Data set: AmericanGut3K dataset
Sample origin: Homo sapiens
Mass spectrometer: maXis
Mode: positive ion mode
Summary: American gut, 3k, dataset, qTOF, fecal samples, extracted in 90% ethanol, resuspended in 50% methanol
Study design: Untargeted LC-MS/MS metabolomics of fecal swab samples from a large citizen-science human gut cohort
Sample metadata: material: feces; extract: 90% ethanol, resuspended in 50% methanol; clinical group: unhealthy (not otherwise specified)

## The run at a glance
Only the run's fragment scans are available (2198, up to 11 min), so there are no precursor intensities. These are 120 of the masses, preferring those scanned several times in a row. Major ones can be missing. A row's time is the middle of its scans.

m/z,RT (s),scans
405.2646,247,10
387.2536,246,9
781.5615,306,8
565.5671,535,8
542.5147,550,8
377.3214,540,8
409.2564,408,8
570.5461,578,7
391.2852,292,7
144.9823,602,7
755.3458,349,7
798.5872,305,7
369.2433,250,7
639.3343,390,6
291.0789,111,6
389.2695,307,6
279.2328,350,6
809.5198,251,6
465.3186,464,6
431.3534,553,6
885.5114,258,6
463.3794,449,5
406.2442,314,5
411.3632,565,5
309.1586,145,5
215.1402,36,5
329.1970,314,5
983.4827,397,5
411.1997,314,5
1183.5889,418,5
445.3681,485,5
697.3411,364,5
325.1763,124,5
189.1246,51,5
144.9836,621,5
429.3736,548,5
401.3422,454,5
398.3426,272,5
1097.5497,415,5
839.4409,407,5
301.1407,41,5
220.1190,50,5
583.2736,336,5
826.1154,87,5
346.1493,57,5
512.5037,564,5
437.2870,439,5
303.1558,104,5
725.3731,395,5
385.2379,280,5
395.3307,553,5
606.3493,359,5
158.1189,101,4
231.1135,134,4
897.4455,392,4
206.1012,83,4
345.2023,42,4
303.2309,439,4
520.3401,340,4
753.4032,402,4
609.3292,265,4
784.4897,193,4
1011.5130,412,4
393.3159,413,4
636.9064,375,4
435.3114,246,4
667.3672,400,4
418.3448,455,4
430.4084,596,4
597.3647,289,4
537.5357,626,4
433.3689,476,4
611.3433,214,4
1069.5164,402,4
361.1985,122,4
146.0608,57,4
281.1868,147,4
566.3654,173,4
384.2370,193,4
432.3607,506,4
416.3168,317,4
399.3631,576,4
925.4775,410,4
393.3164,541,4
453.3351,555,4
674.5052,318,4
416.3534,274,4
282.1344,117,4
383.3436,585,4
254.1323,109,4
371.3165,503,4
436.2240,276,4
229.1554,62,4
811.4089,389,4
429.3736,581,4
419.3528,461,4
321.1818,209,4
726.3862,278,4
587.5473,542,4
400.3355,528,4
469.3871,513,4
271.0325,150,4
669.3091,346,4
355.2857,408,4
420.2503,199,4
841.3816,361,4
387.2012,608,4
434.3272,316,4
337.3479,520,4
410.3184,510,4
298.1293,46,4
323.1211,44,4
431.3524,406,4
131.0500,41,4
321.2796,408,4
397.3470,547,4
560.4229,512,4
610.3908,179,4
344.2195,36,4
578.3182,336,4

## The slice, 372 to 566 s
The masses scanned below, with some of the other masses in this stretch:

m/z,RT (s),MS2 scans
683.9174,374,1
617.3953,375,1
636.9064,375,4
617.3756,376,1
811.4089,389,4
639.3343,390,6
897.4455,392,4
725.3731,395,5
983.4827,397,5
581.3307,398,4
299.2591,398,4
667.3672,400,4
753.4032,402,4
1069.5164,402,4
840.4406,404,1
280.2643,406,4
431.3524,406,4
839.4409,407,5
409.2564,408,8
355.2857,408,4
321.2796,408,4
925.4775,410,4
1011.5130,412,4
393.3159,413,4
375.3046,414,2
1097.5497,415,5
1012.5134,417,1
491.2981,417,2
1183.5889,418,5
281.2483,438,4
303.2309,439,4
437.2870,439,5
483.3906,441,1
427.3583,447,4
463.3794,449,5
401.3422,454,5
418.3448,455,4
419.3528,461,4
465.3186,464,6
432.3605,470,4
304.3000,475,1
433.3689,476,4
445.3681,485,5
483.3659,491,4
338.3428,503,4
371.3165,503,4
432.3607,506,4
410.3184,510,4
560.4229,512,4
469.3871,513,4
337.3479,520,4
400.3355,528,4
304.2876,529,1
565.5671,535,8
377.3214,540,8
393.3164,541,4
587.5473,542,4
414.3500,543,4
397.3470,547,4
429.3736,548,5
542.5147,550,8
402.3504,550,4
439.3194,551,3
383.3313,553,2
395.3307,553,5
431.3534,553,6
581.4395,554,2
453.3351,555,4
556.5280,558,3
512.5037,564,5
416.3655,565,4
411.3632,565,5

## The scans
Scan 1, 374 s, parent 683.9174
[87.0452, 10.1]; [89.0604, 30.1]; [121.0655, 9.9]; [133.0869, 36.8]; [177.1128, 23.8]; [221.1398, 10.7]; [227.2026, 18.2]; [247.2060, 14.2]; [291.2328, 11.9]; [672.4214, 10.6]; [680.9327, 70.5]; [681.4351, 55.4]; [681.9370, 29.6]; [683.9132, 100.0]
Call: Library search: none. No formula scored well. By mass alone: 133.0869 C6H13O3+, 89.0604 C4H9O2+, 87.0452 C4H7O2+.

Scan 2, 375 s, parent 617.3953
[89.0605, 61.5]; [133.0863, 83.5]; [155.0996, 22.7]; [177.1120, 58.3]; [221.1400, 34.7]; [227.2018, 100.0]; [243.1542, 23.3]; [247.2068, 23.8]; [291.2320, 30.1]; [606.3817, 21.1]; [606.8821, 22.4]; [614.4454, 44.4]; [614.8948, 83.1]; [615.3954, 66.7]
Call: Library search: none. No formula scored well. By mass alone: 89.0605 C4H9O2+.

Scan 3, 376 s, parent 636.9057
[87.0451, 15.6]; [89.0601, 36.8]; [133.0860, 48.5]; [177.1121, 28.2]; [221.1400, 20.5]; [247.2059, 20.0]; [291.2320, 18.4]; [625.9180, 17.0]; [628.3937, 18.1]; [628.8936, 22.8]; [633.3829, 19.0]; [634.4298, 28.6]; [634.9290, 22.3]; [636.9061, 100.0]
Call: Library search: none. No formula scored well. By mass alone: 89.0601 C4H9O2+, 87.0451 C4H7O2+.

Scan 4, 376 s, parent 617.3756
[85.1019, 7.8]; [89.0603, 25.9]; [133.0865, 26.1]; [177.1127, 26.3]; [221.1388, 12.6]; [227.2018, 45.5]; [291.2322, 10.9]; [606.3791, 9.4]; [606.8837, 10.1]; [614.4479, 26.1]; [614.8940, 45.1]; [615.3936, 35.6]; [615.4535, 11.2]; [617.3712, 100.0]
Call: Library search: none. No formula scored well. By mass alone: 89.0603 C4H9O2+, 85.1019 C6H13+.

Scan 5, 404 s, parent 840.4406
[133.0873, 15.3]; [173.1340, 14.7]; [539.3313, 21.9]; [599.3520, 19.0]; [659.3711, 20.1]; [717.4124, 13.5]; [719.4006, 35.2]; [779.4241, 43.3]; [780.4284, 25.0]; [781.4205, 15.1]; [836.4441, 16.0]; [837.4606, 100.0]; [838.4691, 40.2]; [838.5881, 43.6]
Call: Tentative composition C41H68NaO16+. The selected precursor is its M+1 isotope peak.

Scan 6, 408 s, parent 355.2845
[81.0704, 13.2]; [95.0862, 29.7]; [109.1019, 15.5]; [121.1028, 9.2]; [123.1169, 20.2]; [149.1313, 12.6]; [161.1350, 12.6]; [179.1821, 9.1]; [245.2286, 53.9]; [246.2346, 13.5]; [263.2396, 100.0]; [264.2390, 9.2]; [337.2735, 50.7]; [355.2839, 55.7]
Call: Level 3: C21H38O4 | [M+H]+ | MG 18:2 or isomer.
Peaks: 81.0704 C6H9+; 95.0862 C7H11+; 109.1019 C8H13+; 121.1028 C9H13+; 123.1169 C9H15+; 245.2286 C18H29+; 263.2396 C18H31O+; 337.2735 C21H37O3+; 355.2839 C21H39O4+ (precursor)

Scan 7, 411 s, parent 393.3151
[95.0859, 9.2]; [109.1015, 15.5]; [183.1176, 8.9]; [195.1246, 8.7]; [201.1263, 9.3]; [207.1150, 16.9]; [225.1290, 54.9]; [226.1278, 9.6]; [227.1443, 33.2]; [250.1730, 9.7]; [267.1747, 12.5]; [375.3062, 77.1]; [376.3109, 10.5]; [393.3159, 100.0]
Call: The ion is C28H41O+.
Peaks: 95.0859 C7H11+; 109.1015 C8H13+; 183.1176 C14H15+; 225.1290 C16H17O+; 227.1443 C16H19O+; 250.1730 C19H22+•; 267.1747 C19H23O+; 375.3062 C28H39+; 393.3159 C28H41O+ (precursor)

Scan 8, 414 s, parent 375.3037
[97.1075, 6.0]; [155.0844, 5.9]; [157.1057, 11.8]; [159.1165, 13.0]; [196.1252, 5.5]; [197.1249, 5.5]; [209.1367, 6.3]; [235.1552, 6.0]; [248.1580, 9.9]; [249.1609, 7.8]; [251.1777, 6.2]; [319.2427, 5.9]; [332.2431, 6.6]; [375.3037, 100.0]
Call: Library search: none. No formula scored well. Mass differences fit C4H8 to 319.2427.

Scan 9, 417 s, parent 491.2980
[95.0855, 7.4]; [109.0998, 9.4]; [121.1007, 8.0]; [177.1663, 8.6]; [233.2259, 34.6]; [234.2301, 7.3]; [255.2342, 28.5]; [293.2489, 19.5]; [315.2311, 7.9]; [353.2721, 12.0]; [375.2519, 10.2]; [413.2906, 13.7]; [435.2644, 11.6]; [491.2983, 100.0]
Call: Tentative composition C26H44NaO7+.
Peaks: 95.0855 C7H11+; 255.2342 C16H31O2+; 293.2489 C19H33O2+; 315.2311 C19H32NaO2+; 353.2721 C21H37O4+; 375.2519 C21H36NaO4+; 491.2983 C26H44NaO7+ (precursor)

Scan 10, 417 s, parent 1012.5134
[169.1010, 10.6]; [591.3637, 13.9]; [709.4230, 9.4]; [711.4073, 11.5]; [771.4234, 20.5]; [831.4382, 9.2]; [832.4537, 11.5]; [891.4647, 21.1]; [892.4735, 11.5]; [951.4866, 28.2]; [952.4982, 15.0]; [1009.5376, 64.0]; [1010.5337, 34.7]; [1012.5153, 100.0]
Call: Tentative composition C49H80NaO20+. The selected precursor is its M+1 isotope peak.

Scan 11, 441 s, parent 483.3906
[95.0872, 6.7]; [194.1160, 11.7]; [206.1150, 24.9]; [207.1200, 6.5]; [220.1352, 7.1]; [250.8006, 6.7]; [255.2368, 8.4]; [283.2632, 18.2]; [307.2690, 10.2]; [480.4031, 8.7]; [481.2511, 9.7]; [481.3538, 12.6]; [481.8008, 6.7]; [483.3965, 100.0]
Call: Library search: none. No formula scored well.

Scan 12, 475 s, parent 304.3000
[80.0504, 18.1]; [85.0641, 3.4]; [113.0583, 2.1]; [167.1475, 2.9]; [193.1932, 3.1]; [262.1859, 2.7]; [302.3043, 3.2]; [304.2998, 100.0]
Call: The ion is C21H38N+.
Peaks: 80.0504 C5H6N+; 304.2998 C21H38N+ (precursor)

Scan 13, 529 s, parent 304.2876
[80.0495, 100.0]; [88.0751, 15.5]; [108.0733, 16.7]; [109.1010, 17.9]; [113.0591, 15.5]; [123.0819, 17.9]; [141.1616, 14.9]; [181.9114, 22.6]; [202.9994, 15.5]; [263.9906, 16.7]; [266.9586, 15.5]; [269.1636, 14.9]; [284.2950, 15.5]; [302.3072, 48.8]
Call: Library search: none. No formula scored well. By mass alone: 80.0495 C5H6N+.

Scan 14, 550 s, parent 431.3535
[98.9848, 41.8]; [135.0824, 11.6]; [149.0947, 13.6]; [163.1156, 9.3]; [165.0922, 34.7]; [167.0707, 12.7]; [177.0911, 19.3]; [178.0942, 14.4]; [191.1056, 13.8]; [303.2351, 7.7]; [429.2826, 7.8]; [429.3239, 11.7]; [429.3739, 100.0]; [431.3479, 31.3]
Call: Tentative composition C28H47O3+. Some main peaks are unassigned, so the spectrum may be mixed.

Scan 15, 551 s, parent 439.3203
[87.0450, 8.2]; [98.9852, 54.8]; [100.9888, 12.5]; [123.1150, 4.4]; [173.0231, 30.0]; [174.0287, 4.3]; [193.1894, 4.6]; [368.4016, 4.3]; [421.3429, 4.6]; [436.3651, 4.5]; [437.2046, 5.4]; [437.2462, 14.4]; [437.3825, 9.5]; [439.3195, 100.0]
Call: Tentative composition C27H44NaO3+. This ion alone may not settle the call.

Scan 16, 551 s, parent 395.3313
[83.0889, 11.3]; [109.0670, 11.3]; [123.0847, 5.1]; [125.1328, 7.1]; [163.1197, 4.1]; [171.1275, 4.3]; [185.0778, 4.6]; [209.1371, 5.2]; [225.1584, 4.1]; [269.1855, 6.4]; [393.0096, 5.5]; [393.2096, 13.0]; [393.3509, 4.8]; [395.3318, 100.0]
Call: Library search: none. No formula scored well. By mass alone: 125.1328 C9H17+.

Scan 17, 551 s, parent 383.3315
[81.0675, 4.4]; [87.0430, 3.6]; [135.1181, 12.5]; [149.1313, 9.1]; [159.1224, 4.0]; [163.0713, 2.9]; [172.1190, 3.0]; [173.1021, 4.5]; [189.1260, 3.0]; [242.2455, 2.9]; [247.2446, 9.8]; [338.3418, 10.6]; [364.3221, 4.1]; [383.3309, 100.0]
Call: The ion is C27H43O+.

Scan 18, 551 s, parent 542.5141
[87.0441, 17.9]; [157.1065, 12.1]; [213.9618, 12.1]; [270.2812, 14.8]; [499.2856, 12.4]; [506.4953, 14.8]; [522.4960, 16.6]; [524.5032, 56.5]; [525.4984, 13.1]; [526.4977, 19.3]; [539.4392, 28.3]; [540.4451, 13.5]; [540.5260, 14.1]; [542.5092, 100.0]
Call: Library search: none. No formula scored well. Mass differences fit H2O to 524.5032, 2 H2O to 506.4953. By mass alone: 87.0441 C4H7O2+.

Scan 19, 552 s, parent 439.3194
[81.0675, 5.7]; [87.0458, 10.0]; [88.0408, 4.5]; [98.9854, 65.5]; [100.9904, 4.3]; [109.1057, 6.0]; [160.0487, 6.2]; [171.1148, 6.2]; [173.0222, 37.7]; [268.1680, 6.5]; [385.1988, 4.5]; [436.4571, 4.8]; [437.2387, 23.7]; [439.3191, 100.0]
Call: Tentative composition C22H48O6P+.
Peaks: 98.9854 H4O4P+; 173.0222 C3H10O6P+; 439.3191 C22H48O6P+ (precursor)
Possible structures for C22H47O6P [M+H]+ (probability): bis(1-octoxypropan-2-yl) hydrogen phosphate, CCCCCCCCOCC(C)OP(=O)(O)OC(C)COCCCCCCCC 7%; 1-(2-octadecoxyethoxy)ethyl dihydrogen phosphate, CCCCCCCCCCCCCCCCCCOCCOC(C)OP(=O)(O)O 3%; not listed 90%

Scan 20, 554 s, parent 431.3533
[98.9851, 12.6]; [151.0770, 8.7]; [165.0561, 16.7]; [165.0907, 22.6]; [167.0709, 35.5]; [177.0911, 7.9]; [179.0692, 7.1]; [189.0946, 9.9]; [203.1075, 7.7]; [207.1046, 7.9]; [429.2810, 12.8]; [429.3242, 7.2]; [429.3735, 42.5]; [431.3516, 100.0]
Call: The ion is C28H47O3+. This scan alone may not settle the call.

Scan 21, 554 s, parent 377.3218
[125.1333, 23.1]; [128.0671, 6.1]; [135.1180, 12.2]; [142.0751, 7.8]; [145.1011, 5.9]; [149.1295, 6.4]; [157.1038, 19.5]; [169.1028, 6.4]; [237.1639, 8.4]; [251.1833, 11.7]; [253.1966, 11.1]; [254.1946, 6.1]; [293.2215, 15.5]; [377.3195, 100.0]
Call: Tentative composition C28H41+.

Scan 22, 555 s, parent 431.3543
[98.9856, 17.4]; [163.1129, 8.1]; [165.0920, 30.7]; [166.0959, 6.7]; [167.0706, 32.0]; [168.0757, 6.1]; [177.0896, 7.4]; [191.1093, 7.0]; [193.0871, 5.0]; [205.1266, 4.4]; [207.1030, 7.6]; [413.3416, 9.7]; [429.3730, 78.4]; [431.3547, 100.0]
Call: The ion is C28H47O3+. This scan alone may not settle the call.

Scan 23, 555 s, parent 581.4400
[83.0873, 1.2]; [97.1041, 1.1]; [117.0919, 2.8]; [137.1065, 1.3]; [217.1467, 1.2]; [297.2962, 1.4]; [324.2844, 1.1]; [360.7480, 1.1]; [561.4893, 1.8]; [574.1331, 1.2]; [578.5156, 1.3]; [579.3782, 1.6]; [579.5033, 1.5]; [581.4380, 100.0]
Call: Tentative composition C32H62NaO7+. This scan alone may not settle the call.

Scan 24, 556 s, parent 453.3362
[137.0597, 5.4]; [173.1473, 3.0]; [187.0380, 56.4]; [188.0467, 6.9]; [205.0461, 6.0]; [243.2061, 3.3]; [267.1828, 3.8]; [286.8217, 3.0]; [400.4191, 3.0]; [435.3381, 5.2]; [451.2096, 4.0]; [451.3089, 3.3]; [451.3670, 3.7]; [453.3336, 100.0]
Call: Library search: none. Formula candidates: C23H50O6P+, score 0.12.

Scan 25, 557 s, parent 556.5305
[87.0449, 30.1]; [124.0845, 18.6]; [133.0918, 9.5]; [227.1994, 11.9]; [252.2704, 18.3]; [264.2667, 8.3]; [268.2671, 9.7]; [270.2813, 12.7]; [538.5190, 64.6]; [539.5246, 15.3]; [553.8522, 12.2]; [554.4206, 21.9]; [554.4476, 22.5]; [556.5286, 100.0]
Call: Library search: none. No formula scored well. By mass alone: 87.0449 C4H7O2+.

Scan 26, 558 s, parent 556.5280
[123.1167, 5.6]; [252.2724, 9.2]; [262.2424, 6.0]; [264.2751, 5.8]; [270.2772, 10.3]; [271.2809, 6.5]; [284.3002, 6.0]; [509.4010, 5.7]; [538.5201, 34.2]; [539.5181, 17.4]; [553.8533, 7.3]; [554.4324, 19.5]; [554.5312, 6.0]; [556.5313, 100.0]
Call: The ion is C34H70NO4+. This scan alone may not settle the call.

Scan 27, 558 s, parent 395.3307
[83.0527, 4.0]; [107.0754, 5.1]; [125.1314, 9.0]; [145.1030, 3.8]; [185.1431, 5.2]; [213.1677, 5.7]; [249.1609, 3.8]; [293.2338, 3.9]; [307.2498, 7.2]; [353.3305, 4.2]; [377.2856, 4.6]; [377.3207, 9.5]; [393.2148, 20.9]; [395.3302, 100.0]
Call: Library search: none. No formula scored well. Mass differences fit H2O to 377.3207. By mass alone: 145.1030 C11H13+.

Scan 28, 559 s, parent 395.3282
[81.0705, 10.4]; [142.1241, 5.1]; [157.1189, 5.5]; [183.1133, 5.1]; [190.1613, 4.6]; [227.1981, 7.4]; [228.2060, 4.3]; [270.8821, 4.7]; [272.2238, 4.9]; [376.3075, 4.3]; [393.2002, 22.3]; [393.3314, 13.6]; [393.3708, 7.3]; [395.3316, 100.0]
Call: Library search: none. No formula scored well. By mass alone: 142.1241 C8H16NO+, 81.0705 C6H9+.

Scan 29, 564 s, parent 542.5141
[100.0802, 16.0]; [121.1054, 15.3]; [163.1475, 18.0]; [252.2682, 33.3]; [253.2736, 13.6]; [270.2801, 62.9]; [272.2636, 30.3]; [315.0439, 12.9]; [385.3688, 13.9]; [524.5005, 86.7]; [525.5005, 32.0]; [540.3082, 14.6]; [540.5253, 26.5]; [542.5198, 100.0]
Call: The ion is C33H68NO4+.

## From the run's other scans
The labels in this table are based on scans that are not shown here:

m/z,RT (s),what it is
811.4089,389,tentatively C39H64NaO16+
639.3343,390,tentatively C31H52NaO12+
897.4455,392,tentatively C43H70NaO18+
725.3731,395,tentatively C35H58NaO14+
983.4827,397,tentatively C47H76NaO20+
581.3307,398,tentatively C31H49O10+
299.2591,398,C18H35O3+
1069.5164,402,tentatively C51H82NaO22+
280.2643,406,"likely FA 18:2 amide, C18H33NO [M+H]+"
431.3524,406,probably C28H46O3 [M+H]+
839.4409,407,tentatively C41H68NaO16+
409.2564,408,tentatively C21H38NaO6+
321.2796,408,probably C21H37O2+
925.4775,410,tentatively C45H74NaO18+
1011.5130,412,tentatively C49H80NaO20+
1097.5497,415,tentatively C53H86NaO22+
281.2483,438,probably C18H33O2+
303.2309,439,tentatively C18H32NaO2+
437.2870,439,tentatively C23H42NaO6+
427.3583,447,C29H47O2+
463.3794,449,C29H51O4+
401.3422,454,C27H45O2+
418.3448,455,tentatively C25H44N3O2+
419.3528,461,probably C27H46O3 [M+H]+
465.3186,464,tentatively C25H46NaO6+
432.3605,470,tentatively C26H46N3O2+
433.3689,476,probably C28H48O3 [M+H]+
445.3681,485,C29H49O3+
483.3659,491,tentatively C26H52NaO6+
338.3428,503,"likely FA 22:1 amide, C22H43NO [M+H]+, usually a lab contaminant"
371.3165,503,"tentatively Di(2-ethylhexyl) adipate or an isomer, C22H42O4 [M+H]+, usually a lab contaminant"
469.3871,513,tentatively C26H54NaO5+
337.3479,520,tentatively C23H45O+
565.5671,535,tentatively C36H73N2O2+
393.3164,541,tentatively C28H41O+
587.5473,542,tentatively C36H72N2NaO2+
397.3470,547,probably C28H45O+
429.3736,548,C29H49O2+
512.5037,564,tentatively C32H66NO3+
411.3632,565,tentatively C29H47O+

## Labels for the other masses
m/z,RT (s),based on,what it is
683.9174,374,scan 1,unassigned
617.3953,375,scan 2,unassigned
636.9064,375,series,"likely a PEG-type polymer or detergent, in a series 44.026 Da apart in neutral mass"
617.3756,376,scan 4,unassigned
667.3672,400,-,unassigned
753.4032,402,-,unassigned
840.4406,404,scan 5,perhaps an isotope peak of C41H68NaO16+
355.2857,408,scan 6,"tentatively MG 18:2 or an isomer, C21H38O4 [M+H]+"
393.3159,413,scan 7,C28H41O+
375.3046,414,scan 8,unassigned
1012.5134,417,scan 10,perhaps an isotope peak of C49H80NaO20+
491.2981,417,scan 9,tentatively C26H44NaO7+
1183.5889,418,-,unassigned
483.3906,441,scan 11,unassigned
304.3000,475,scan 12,C21H38N+
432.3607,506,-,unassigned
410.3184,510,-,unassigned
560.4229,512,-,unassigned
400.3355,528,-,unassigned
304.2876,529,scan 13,unassigned
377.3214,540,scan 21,tentatively C28H41+
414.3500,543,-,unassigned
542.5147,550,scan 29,probably C33H68NO4+
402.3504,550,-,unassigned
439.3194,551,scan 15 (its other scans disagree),tentatively C27H44NaO3+
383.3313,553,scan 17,probably C27H43O+
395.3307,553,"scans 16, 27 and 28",unassigned
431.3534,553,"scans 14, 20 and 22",tentatively C28H47O3+ (the spectrum may be mixed)
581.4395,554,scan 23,tentatively C32H62NaO7+
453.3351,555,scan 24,unassigned
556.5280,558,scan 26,probably C34H70NO4+
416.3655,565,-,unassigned